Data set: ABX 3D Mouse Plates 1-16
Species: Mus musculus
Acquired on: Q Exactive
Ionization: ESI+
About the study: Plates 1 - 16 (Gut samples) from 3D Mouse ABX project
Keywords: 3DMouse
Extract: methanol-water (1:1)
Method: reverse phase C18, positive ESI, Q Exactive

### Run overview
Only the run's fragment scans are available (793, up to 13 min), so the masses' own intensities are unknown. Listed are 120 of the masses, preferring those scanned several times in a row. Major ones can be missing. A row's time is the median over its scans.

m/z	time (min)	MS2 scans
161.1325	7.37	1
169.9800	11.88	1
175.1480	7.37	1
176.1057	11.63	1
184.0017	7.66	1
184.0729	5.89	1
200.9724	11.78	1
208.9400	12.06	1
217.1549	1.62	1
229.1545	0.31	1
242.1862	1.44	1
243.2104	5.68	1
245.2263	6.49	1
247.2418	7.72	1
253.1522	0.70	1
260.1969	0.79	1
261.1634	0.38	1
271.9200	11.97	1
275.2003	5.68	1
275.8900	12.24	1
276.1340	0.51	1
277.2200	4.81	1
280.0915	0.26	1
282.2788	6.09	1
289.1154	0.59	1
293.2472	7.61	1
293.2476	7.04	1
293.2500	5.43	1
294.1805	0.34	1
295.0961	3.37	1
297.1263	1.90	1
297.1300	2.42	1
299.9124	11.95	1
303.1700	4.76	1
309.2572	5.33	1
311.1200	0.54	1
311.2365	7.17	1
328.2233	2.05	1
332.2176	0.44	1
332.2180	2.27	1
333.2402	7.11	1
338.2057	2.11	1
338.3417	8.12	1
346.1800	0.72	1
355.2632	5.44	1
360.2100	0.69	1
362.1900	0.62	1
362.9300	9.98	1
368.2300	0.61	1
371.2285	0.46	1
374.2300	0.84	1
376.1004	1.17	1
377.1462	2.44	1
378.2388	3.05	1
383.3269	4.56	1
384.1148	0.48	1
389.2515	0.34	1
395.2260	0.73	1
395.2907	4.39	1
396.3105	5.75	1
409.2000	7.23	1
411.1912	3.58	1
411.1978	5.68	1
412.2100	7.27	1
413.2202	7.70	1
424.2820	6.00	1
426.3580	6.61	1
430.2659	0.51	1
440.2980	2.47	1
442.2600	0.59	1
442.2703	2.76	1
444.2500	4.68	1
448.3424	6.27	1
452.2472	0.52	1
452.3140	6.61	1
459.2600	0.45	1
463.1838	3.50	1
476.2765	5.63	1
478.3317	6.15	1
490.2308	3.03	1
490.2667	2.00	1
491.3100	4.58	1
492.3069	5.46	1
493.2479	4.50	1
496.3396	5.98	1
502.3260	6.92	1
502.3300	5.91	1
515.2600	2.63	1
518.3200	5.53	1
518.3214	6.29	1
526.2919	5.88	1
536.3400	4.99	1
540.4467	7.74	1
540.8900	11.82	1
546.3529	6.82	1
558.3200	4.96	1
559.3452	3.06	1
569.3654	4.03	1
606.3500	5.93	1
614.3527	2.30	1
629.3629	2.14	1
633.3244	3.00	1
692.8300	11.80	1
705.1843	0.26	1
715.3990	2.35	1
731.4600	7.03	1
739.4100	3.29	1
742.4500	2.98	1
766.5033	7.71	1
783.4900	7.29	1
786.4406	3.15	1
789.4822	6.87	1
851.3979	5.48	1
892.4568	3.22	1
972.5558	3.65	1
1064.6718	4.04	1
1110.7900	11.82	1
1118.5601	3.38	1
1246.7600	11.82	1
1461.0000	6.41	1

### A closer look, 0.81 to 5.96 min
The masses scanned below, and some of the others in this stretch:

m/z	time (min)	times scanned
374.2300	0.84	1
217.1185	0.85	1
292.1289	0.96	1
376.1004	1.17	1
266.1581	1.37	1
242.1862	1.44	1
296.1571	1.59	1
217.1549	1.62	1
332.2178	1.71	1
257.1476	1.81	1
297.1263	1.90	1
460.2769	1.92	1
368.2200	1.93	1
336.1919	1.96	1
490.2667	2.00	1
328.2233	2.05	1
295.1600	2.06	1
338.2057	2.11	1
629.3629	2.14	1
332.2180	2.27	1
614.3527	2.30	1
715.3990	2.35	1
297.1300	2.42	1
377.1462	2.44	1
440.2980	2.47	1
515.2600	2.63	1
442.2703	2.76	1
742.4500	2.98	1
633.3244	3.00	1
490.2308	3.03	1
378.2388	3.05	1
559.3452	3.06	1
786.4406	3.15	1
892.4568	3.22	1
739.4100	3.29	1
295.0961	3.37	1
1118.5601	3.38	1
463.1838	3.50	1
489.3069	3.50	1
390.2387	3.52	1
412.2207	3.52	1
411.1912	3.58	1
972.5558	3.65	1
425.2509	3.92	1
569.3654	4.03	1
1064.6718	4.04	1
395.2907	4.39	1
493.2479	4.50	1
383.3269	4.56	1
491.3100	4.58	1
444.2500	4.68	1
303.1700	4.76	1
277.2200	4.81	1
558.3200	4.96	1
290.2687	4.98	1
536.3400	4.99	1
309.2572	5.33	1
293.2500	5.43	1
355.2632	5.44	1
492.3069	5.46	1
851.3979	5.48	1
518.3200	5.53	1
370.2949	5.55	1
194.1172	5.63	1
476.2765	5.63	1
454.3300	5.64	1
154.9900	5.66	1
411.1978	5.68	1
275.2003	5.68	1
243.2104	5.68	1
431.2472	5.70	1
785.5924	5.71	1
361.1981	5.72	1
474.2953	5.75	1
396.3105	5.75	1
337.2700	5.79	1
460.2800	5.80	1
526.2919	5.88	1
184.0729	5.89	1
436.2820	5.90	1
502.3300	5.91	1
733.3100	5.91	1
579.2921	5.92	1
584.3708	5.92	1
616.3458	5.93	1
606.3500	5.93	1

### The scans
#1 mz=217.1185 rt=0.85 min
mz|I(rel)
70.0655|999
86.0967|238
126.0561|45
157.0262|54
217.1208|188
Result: Composition C9H17N2O4+; not identified further. Likely class: Carboxylic acids and derivatives.
Peak formulas, by exact mass: 70.0655 C4H8N+; 86.0967 C5H12N+; 217.1208 C9H17N2O4+ precursor

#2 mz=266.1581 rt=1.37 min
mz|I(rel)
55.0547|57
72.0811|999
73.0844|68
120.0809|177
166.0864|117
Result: [M+H]+ of C14H20N2O3; probably Valylphenylalanine, CC(C)C(N)C(=O)NC(Cc1ccccc1)C(=O)O or a near isomer. Likely class: Carboxylic acids and derivatives. The selected precursor is its M+1 isotope peak.

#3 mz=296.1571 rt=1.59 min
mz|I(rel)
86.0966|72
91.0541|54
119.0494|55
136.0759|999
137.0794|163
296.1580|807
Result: Fragments with one fitting formula: 91.0541 C7H7+, 86.0966 C5H12N+.

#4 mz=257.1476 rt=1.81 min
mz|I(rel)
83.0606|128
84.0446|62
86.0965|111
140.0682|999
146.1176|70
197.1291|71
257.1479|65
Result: Fragments with one fitting formula: 146.1176 C7H16NO2+, 86.0965 C5H12N+.

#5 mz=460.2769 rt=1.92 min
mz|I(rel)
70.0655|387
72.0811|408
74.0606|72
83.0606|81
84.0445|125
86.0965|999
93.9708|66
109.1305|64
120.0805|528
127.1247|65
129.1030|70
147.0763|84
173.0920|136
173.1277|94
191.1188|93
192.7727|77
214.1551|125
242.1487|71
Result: Composition C20H38N5O7+; not identified further. A better scan would help confirm this.
Peak formulas, by exact mass: 70.0655 C4H8N+; 72.0811 C4H10N+; 74.0606 C3H8NO+; 83.0606 C4H7N2+; 84.0445 C4H6NO+; 86.0965 C5H12N+; 120.0805 C8H10N+; 129.1030 C6H13N2O+; 147.0763 C5H11N2O3+; 173.0920 C7H13N2O3+; 191.1188 C11H15N2O+; 214.1551 C10H20N3O2+

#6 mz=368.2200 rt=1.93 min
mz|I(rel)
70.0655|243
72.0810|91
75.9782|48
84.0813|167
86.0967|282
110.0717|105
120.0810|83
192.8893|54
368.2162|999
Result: Fragments with one fitting formula: 120.0810 C8H10N+, 86.0967 C5H12N+, 84.0813 C5H10N+, 72.0810 C4H10N+, 70.0655 C4H8N+. Possible markers: 120.0810 (phenylalanine immonium), 86.0967 (leucine or isoleucine immonium), 84.0813 (lysine or pipecolate immonium).

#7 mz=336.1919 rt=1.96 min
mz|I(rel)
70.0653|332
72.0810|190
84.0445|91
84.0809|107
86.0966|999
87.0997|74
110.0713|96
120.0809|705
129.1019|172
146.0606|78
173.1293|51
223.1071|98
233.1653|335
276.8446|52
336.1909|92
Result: Tentatively Phe-Leu-Gly, CC(C)CC(NC(=O)C(N)Cc1ccccc1)C(=O)NCC(=O)O or a related isomer (C17H25N3O4, [M+H]+).
Peak formulas, by exact mass: 70.0653 C4H8N+; 72.0810 C4H10N+; 84.0445 C4H6NO+; 84.0809 C5H10N+; 86.0966 C5H12N+; 110.0713 C5H8N3+; 120.0809 C8H10N+; 129.1019 C6H13N2O+; 146.0606 C9H8NO+; 173.1293 C8H17N2O2+; 223.1071 C11H15N2O3+; 233.1653 C14H21N2O+; 336.1909 C17H26N3O4+ precursor

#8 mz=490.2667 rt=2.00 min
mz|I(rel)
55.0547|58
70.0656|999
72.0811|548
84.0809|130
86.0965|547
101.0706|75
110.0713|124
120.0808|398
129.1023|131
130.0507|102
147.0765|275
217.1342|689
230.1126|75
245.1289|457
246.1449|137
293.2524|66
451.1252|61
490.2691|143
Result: C24H36N5O6+; most likely C24H35N5O6 as [M+H]+. No structure assigned.
Structure candidates for C24H35N5O6 [M+H]+, most likely first: CC(C)C(NC(=O)C(Cc1ccccc1)NC(=O)C1CCCN1)C(=O)NC(CCC(N)=O)C(=O)O (in silico) (0.17); none of these (0.83)
Peak formulas, by exact mass: 55.0547 C4H7+; 70.0656 C4H8N+; 72.0811 C4H10N+; 84.0809 C5H10N+; 86.0965 C5H12N+; 101.0706 C4H9N2O+; 110.0713 C5H8N3+; 120.0808 C8H10N+; 129.1023 C6H13N2O+; 130.0507 C5H8NO3+; 147.0765 C5H11N2O3+; 217.1342 C13H17N2O+; 245.1289 C14H17N2O2+; 246.1449 C10H20N3O4+; 490.2691 C24H36N5O6+ precursor

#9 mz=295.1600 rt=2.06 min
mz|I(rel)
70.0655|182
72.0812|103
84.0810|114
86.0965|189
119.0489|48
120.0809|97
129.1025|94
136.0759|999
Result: Fragments with one fitting formula: 136.0759 C8H10NO+, 129.1025 C6H13N2O+, 120.0809 C8H10N+, 86.0965 C5H12N+, 84.0810 C5H10N+, 72.0812 C4H10N+, 70.0655 C4H8N+. Possible markers: 136.0759 (tyrosine immonium), 86.0965 (leucine or isoleucine immonium), 70.0655 (proline immonium). Candidate ion formulas, none certain: C10H23N4O6+ 0.13.

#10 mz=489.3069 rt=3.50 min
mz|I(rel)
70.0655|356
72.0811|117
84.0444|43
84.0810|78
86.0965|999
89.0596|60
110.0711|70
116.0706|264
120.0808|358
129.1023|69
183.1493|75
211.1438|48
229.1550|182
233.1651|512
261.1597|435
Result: C26H41N4O5+; most likely C26H40N4O5 as [M+H]+. No structure assigned. Likely class: Polypeptides.
Structure candidates for C26H40N4O5 [M+H]+, most likely first: CCC(C)C(N)C(=O)NC(Cc1ccccc1)C(=O)NC(C(=O)N1CCCC1C(=O)O)C(C)CC (in silico) (0.09); CCC(C)C(N)C(=O)NC(Cc1ccccc1)C(=O)NC(CC(C)C)C(=O)N1CCCC1C(=O)O (in silico) (0.03); CCC(C)C(NC(=O)C(Cc1ccccc1)NC(=O)C(N)CC(C)C)C(=O)N1CCCC1C(=O)O (in silico) (0.03); none of these (0.85)
Peak formulas, by exact mass: 70.0655 C4H8N+; 72.0811 C4H10N+; 84.0444 C4H6NO+; 84.0810 C5H10N+; 86.0965 C5H12N+; 110.0711 C5H8N3+; 116.0706 C5H10NO2+; 120.0808 C8H10N+; 129.1023 C6H13N2O+; 183.1493 C10H19N2O+; 211.1438 C11H19N2O2+; 229.1550 C11H21N2O3+; 233.1651 C14H21N2O+; 261.1597 C15H21N2O2+

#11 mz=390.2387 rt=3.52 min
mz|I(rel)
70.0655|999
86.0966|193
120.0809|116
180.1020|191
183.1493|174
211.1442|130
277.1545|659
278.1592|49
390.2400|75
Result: C21H32N3O4+; most likely C21H31N3O4 as [M+H]+. No structure assigned.
Structure candidates for C21H31N3O4 [M+H]+, most likely first: COC(=O)C(Cc1ccccc1)NC(=O)C1CCCN1C(=O)C(N)CC(C)C (in silico) (0.20); none of these (0.80)
Peak formulas, by exact mass: 70.0655 C4H8N+; 86.0966 C5H12N+; 120.0809 C8H10N+; 180.1020 C10H14NO2+; 183.1493 C10H19N2O+; 211.1442 C11H19N2O2+; 277.1545 C15H21N2O3+; 390.2400 C21H32N3O4+ precursor

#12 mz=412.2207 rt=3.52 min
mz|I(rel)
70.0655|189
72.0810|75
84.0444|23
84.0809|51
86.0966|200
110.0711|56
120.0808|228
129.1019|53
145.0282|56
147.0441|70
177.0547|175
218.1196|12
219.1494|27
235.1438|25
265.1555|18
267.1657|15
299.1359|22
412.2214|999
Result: Appears at about the same time as scan 11, and together they fit one molecule, C21H31N3O4, as [M+H]+ there and [M+Na]+ here. So this ion is probably C21H31N3NaO4+.
Peak formulas, by exact mass: 70.0655 C4H8N+; 72.0810 C4H10N+; 84.0444 C4H6NO+; 84.0809 C5H10N+; 86.0966 C5H12N+; 110.0711 C5H8N3+; 120.0808 C8H10N+; 129.1019 C6H13N2O+; 145.0282 C9H5O2+; 147.0441 C9H7O2+; 177.0547 C10H9O3+; 219.1494 C13H19N2O+; 235.1438 C13H19N2O2+; 299.1359 C15H20N2NaO3+; 412.2214 C21H31N3NaO4+ precursor

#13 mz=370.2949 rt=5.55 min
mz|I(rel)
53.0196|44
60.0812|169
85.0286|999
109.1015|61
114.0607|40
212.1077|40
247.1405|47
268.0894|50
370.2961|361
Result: C21H40NO4+; most likely C21H40NO4 as [M]+. No structure assigned.
Peak formulas, by exact mass: 60.0812 C3H10N+; 85.0286 C4H5O2+; 109.1015 C8H13+; 370.2961 C21H40NO4+ precursor

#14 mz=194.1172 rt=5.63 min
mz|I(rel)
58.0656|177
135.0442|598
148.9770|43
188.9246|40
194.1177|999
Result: Tentatively (4-carboxyphenyl)methyl-trimethylazanium, C[N+](C)(C)Cc1ccc(C(=O)O)cc1 (C11H16NO2, [M]+).
Structure candidates for C11H16NO2 [M]+, most likely first: (4-carboxyphenyl)methyl-trimethylazanium, C[N+](C)(C)Cc1ccc(C(=O)O)cc1 (0.57); (3-carboxyphenyl)methyl-trimethylazanium, C[N+](C)(C)Cc1cccc(C(=O)O)c1 (0.06); none of these (0.37)
Peak formulas, by exact mass: 58.0656 C3H8N+; 135.0442 C8H7O2+ loss of C3H9N; 194.1177 C11H16NO2+ precursor

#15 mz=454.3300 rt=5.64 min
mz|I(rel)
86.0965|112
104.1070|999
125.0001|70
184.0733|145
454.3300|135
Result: Probably LPC O-14:0, C22H48NO6P, as [M+H]+.
Peak formulas, by exact mass: 86.0965 C5H12N+; 104.1070 C5H14NO+; 125.0001 C2H6O4P+; 184.0733 C5H15NO4P+; 454.3300 C22H49NO6P+ precursor

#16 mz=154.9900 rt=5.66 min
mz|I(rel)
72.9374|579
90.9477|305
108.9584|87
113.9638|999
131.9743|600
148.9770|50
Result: Reads as inorganic or metal-containing ion.

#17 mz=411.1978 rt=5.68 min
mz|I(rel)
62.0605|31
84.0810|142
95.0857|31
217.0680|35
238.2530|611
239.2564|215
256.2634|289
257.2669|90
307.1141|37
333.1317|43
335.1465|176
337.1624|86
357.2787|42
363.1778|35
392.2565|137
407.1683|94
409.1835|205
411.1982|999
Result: Fragments with one fitting formula: 95.0857 C7H11+, 84.0810 C5H10N+, 62.0605 C2H8NO+. Possible markers: 84.0810 (lysine or pipecolate immonium).

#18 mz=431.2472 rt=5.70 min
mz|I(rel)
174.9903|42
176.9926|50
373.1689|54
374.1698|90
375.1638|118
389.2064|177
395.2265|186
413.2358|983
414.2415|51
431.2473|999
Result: Neutral losses: 2 H2O to 395.2265. Candidate ion formulas, none certain: C23H35N4O2S+ 0.10.

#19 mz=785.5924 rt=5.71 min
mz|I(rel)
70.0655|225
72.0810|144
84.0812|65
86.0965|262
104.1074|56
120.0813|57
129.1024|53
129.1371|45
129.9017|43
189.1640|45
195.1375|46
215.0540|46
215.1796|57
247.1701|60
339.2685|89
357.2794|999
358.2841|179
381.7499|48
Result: Fragments with one fitting formula: 129.1024 C6H13N2O+, 120.0813 C8H10N+, 104.1074 C5H14NO+, 86.0965 C5H12N+, 84.0812 C5H10N+, 72.0810 C4H10N+, 70.0655 C4H8N+. Possible markers: 86.0965 (leucine or isoleucine immonium), 70.0655 (proline immonium).

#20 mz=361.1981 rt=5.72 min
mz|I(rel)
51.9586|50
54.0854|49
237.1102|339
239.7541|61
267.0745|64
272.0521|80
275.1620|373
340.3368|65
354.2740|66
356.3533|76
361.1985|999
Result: Best ion formula, uncertain: C19H30NaO5+.
Peak formulas, by exact mass: 237.1102 C11H18NaO4+; 275.1620 C15H24NaO3+ loss of C4H6O2; 361.1985 C19H30NaO5+ precursor

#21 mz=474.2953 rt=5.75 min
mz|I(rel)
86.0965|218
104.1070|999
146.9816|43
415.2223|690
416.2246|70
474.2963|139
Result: Tentatively the lipid LPC O-14:1 (C22H46NO6P, [M+Na]+).
Peak formulas, by exact mass: 86.0965 C5H12N+; 104.1070 C5H14NO+; 146.9816 C2H5NaO4P+; 415.2223 C19H37NaO6P+ loss of C3H9N; 474.2963 C22H46NNaO6P+ precursor

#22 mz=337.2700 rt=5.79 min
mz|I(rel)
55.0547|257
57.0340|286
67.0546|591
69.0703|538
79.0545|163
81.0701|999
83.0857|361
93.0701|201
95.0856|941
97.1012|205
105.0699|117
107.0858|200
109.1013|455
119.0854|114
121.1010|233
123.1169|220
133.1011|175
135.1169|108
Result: Fragments with one fitting formula: 135.1169 C10H15+, 133.1011 C10H13+, 123.1169 C9H15+, 121.1010 C9H13+, 119.0854 C9H11+, 109.1013 C8H13+, 107.0858 C8H11+, 105.0699 C8H9+, 97.1012 C7H13+, 95.0856 C7H11+, 93.0701 C7H9+, 83.0857 C6H11+, 81.0701 C6H9+, 79.0545 C6H7+, 69.0703 C5H9+, 67.0546 C5H7+, 57.0340 C3H5O+, 55.0547 C4H7+.

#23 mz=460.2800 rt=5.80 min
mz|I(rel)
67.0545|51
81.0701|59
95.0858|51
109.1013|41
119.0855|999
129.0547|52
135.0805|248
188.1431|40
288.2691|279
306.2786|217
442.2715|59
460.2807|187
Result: Best ion formula, uncertain: C23H43NO6P+. Another ion of the same compound would help confirm this.
Peak formulas, by exact mass: 67.0545 C5H7+; 81.0701 C6H9+; 95.0858 C7H11+; 109.1013 C8H13+; 119.0855 C9H11+; 129.0547 C6H9O3+; 135.0805 C9H11O+; 188.1431 C13H18N+; 288.2691 C20H34N+; 306.2786 C20H36NO+; 442.2715 C23H41NO5P+ loss of H2O; 460.2807 C23H43NO6P+ precursor

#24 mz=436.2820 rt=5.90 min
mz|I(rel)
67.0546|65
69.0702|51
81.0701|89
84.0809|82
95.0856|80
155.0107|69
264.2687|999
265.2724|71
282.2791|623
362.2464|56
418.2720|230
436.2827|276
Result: Tentatively the lipid LPE O-16:2 (C21H42NO6P, [M+H]+).
Peak formulas, by exact mass: 67.0546 C5H7+; 69.0702 C5H9+; 81.0701 C6H9+; 84.0809 C5H10N+; 95.0856 C7H11+; 155.0107 C3H8O5P+; 264.2687 C18H34N+; 282.2791 C18H36NO+; 362.2464 C18H37NO4P+ loss of C3H6O2; 418.2720 C21H41NO5P+ loss of H2O; 436.2827 C21H43NO6P+ precursor

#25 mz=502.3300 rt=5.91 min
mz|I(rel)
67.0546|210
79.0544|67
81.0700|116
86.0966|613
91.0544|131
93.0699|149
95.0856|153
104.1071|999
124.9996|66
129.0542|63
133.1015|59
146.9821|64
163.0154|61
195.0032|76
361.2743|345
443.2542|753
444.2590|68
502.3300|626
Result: Tentatively the lipid LPC O-18:4 (C26H48NO6P, [M+H]+). A better scan would help confirm this.
Peak formulas, by exact mass: 67.0546 C5H7+; 79.0544 C6H7+; 81.0700 C6H9+; 86.0966 C5H12N+; 91.0544 C7H7+; 93.0699 C7H9+; 95.0856 C7H11+; 104.1071 C5H14NO+; 124.9996 C2H6O4P+; 129.0542 C6H9O3+; 133.1015 C10H13+; 163.0154 C5H8O4P+; 361.2743 C23H37O3+; 443.2542 C23H40O6P+ loss of C3H9N; 502.3300 C26H49NO6P+ precursor

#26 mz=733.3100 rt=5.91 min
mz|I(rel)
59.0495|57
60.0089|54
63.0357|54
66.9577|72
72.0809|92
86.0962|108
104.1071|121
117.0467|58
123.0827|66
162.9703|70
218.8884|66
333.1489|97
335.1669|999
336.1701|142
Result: Fragments with one fitting formula: 104.1071 C5H14NO+, 86.0962 C5H12N+, 72.0809 C4H10N+, 59.0495 C3H7O+.

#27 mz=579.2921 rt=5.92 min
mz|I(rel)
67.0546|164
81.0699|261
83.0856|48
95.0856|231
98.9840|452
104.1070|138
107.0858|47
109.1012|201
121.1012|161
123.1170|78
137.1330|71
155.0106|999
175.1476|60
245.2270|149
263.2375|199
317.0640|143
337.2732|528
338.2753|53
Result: Best ion formula, uncertain: C27H48O11P+.
Peak formulas, by exact mass: 67.0546 C5H7+; 81.0699 C6H9+; 83.0856 C6H11+; 95.0856 C7H11+; 98.9840 H4O4P+; 107.0858 C8H11+; 109.1012 C8H13+; 121.1012 C9H13+; 123.1170 C9H15+; 137.1330 C10H17+; 155.0106 C3H8O5P+; 175.1476 C13H19+; 245.2270 C18H29+; 263.2375 C18H31O+; 317.0640 C9H18O10P+; 337.2732 C21H37O3+

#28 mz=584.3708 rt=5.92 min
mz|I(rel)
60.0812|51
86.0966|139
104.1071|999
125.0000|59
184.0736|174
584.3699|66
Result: Best ion formula, uncertain: C31H55NO7P+.
Peak formulas, by exact mass: 60.0812 C3H10N+; 86.0966 C5H12N+; 104.1071 C5H14NO+; 125.0000 C2H6O4P+; 184.0736 C5H15NO4P+; 584.3699 C31H55NO7P+ precursor

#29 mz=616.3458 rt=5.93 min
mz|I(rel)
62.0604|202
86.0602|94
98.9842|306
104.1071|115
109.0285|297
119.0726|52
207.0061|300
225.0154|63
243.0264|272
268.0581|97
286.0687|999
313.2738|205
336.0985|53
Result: C27H55NO12P+; most likely C27H54NO12P as [M+H]+. No structure assigned.
Structure candidates for C27H54NO12P [M+H]+, most likely first: CCCCCCCCCCCCCCCC(=O)OCC(O)COC1OC(COP(=O)(O)OCCN)C(O)C(O)C1O (in silico) (0.16); none of these (0.84)
Peak formulas, by exact mass: 62.0604 C2H8NO+; 86.0602 C4H8NO+; 98.9842 H4O4P+; 104.1071 C5H14NO+; 109.0285 C6H5O2+; 207.0061 C6H8O6P+; 225.0154 C6H10O7P+; 243.0264 C6H12O8P+; 268.0581 C8H15NO7P+; 286.0687 C8H17NO8P+; 313.2738 C19H37O3+; 336.0985 C16H19NO5P+

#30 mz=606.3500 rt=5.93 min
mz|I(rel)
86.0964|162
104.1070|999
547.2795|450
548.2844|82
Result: Tentatively the lipid LPC 23:5 (C31H54NO7P, [M+Na]+).
Peak formulas, by exact mass: 86.0964 C5H12N+; 104.1070 C5H14NO+; 547.2795 C28H45NaO7P+ loss of C3H9N

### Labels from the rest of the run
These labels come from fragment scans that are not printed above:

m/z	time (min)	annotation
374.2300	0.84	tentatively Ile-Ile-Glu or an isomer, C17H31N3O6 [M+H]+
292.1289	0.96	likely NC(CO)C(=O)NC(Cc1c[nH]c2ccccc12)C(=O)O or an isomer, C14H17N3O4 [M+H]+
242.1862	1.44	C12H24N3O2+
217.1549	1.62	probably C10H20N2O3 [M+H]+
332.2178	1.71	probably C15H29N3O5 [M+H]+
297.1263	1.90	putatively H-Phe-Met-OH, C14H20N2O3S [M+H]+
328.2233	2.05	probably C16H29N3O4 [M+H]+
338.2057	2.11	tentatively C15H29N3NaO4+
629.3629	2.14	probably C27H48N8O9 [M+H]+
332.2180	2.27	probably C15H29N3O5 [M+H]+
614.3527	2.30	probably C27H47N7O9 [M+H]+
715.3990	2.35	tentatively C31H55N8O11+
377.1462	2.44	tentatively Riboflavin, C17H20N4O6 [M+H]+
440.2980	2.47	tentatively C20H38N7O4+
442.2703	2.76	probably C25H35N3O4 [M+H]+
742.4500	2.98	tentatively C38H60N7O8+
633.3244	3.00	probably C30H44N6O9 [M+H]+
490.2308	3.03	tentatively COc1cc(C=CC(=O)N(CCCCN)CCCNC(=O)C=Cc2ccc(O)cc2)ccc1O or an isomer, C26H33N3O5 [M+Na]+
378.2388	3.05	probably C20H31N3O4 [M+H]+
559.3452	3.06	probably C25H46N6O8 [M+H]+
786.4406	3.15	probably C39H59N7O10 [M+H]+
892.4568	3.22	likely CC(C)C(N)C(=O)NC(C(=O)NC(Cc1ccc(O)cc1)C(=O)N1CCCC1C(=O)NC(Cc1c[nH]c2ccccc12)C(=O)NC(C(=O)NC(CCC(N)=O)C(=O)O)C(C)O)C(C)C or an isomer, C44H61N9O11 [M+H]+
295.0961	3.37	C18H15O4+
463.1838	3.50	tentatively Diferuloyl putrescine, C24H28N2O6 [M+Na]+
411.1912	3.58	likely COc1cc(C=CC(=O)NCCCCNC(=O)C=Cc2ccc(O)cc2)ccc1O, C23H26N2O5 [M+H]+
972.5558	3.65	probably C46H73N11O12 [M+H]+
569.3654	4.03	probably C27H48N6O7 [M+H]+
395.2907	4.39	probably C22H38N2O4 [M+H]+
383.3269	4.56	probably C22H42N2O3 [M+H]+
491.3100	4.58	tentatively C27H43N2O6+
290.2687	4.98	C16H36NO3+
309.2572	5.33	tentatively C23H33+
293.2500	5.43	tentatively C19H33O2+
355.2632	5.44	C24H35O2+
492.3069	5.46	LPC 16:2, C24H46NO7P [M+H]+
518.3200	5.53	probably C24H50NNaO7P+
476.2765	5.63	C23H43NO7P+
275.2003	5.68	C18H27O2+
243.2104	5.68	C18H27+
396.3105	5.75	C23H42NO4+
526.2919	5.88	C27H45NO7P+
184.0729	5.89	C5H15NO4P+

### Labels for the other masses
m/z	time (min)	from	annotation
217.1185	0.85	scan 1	C9H17N2O4+
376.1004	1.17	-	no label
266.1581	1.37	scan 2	perhaps an isotope peak of C14H21N2O3+
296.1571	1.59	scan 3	no label
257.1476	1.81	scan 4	no label
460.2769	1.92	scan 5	probably C20H38N5O7+
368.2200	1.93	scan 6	no label
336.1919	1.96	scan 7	tentatively Phe-Leu-Gly or an isomer, C17H25N3O4 [M+H]+
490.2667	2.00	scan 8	probably C24H35N5O6 [M+H]+
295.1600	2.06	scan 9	no label
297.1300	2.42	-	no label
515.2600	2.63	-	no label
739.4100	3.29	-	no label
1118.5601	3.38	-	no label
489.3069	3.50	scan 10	probably C26H40N4O5 [M+H]+
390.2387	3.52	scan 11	probably C21H31N3O4 [M+H]+
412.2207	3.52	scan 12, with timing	probably [M+Na]+ of the molecule that gives 390.2387 (C21H31N3O4)
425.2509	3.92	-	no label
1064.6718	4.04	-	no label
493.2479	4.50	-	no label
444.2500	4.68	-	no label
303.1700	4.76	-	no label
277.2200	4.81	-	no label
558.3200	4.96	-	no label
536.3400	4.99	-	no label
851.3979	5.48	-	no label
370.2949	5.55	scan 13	probably C21H40NO4 [M]+
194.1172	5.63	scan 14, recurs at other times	tentatively (4-carboxyphenyl)methyl-trimethylazanium, C11H16NO2 [M]+, usually a lab contaminant (perhaps background, or a peak's tail)
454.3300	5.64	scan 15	likely LPC O-14:0, C22H48NO6P [M+H]+
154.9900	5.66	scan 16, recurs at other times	probably an inorganic or metal-containing ion (perhaps background, or a peak's tail)
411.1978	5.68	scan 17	no label
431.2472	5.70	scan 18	no label
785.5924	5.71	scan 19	no label
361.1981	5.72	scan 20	tentatively C19H30NaO5+
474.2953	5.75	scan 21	tentatively LPC O-14:1, C22H46NO6P [M+Na]+
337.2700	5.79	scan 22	no label
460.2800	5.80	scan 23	tentatively C23H43NO6P+
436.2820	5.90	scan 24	tentatively LPE O-16:2, C21H42NO6P [M+H]+
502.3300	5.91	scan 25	tentatively LPC O-18:4, C26H48NO6P [M+H]+
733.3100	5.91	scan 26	no label
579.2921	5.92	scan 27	tentatively C27H48O11P+
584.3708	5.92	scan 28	tentatively C31H55NO7P+
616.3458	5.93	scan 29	probably C27H54NO12P [M+H]+
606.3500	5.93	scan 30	tentatively LPC 23:5, C31H54NO7P [M+Na]+

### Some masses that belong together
- At 3.52 min, 2 masses probably come from one molecule, C21H31N3O4: 390.2387 [M+H]+ and 412.2207 [M+Na]+.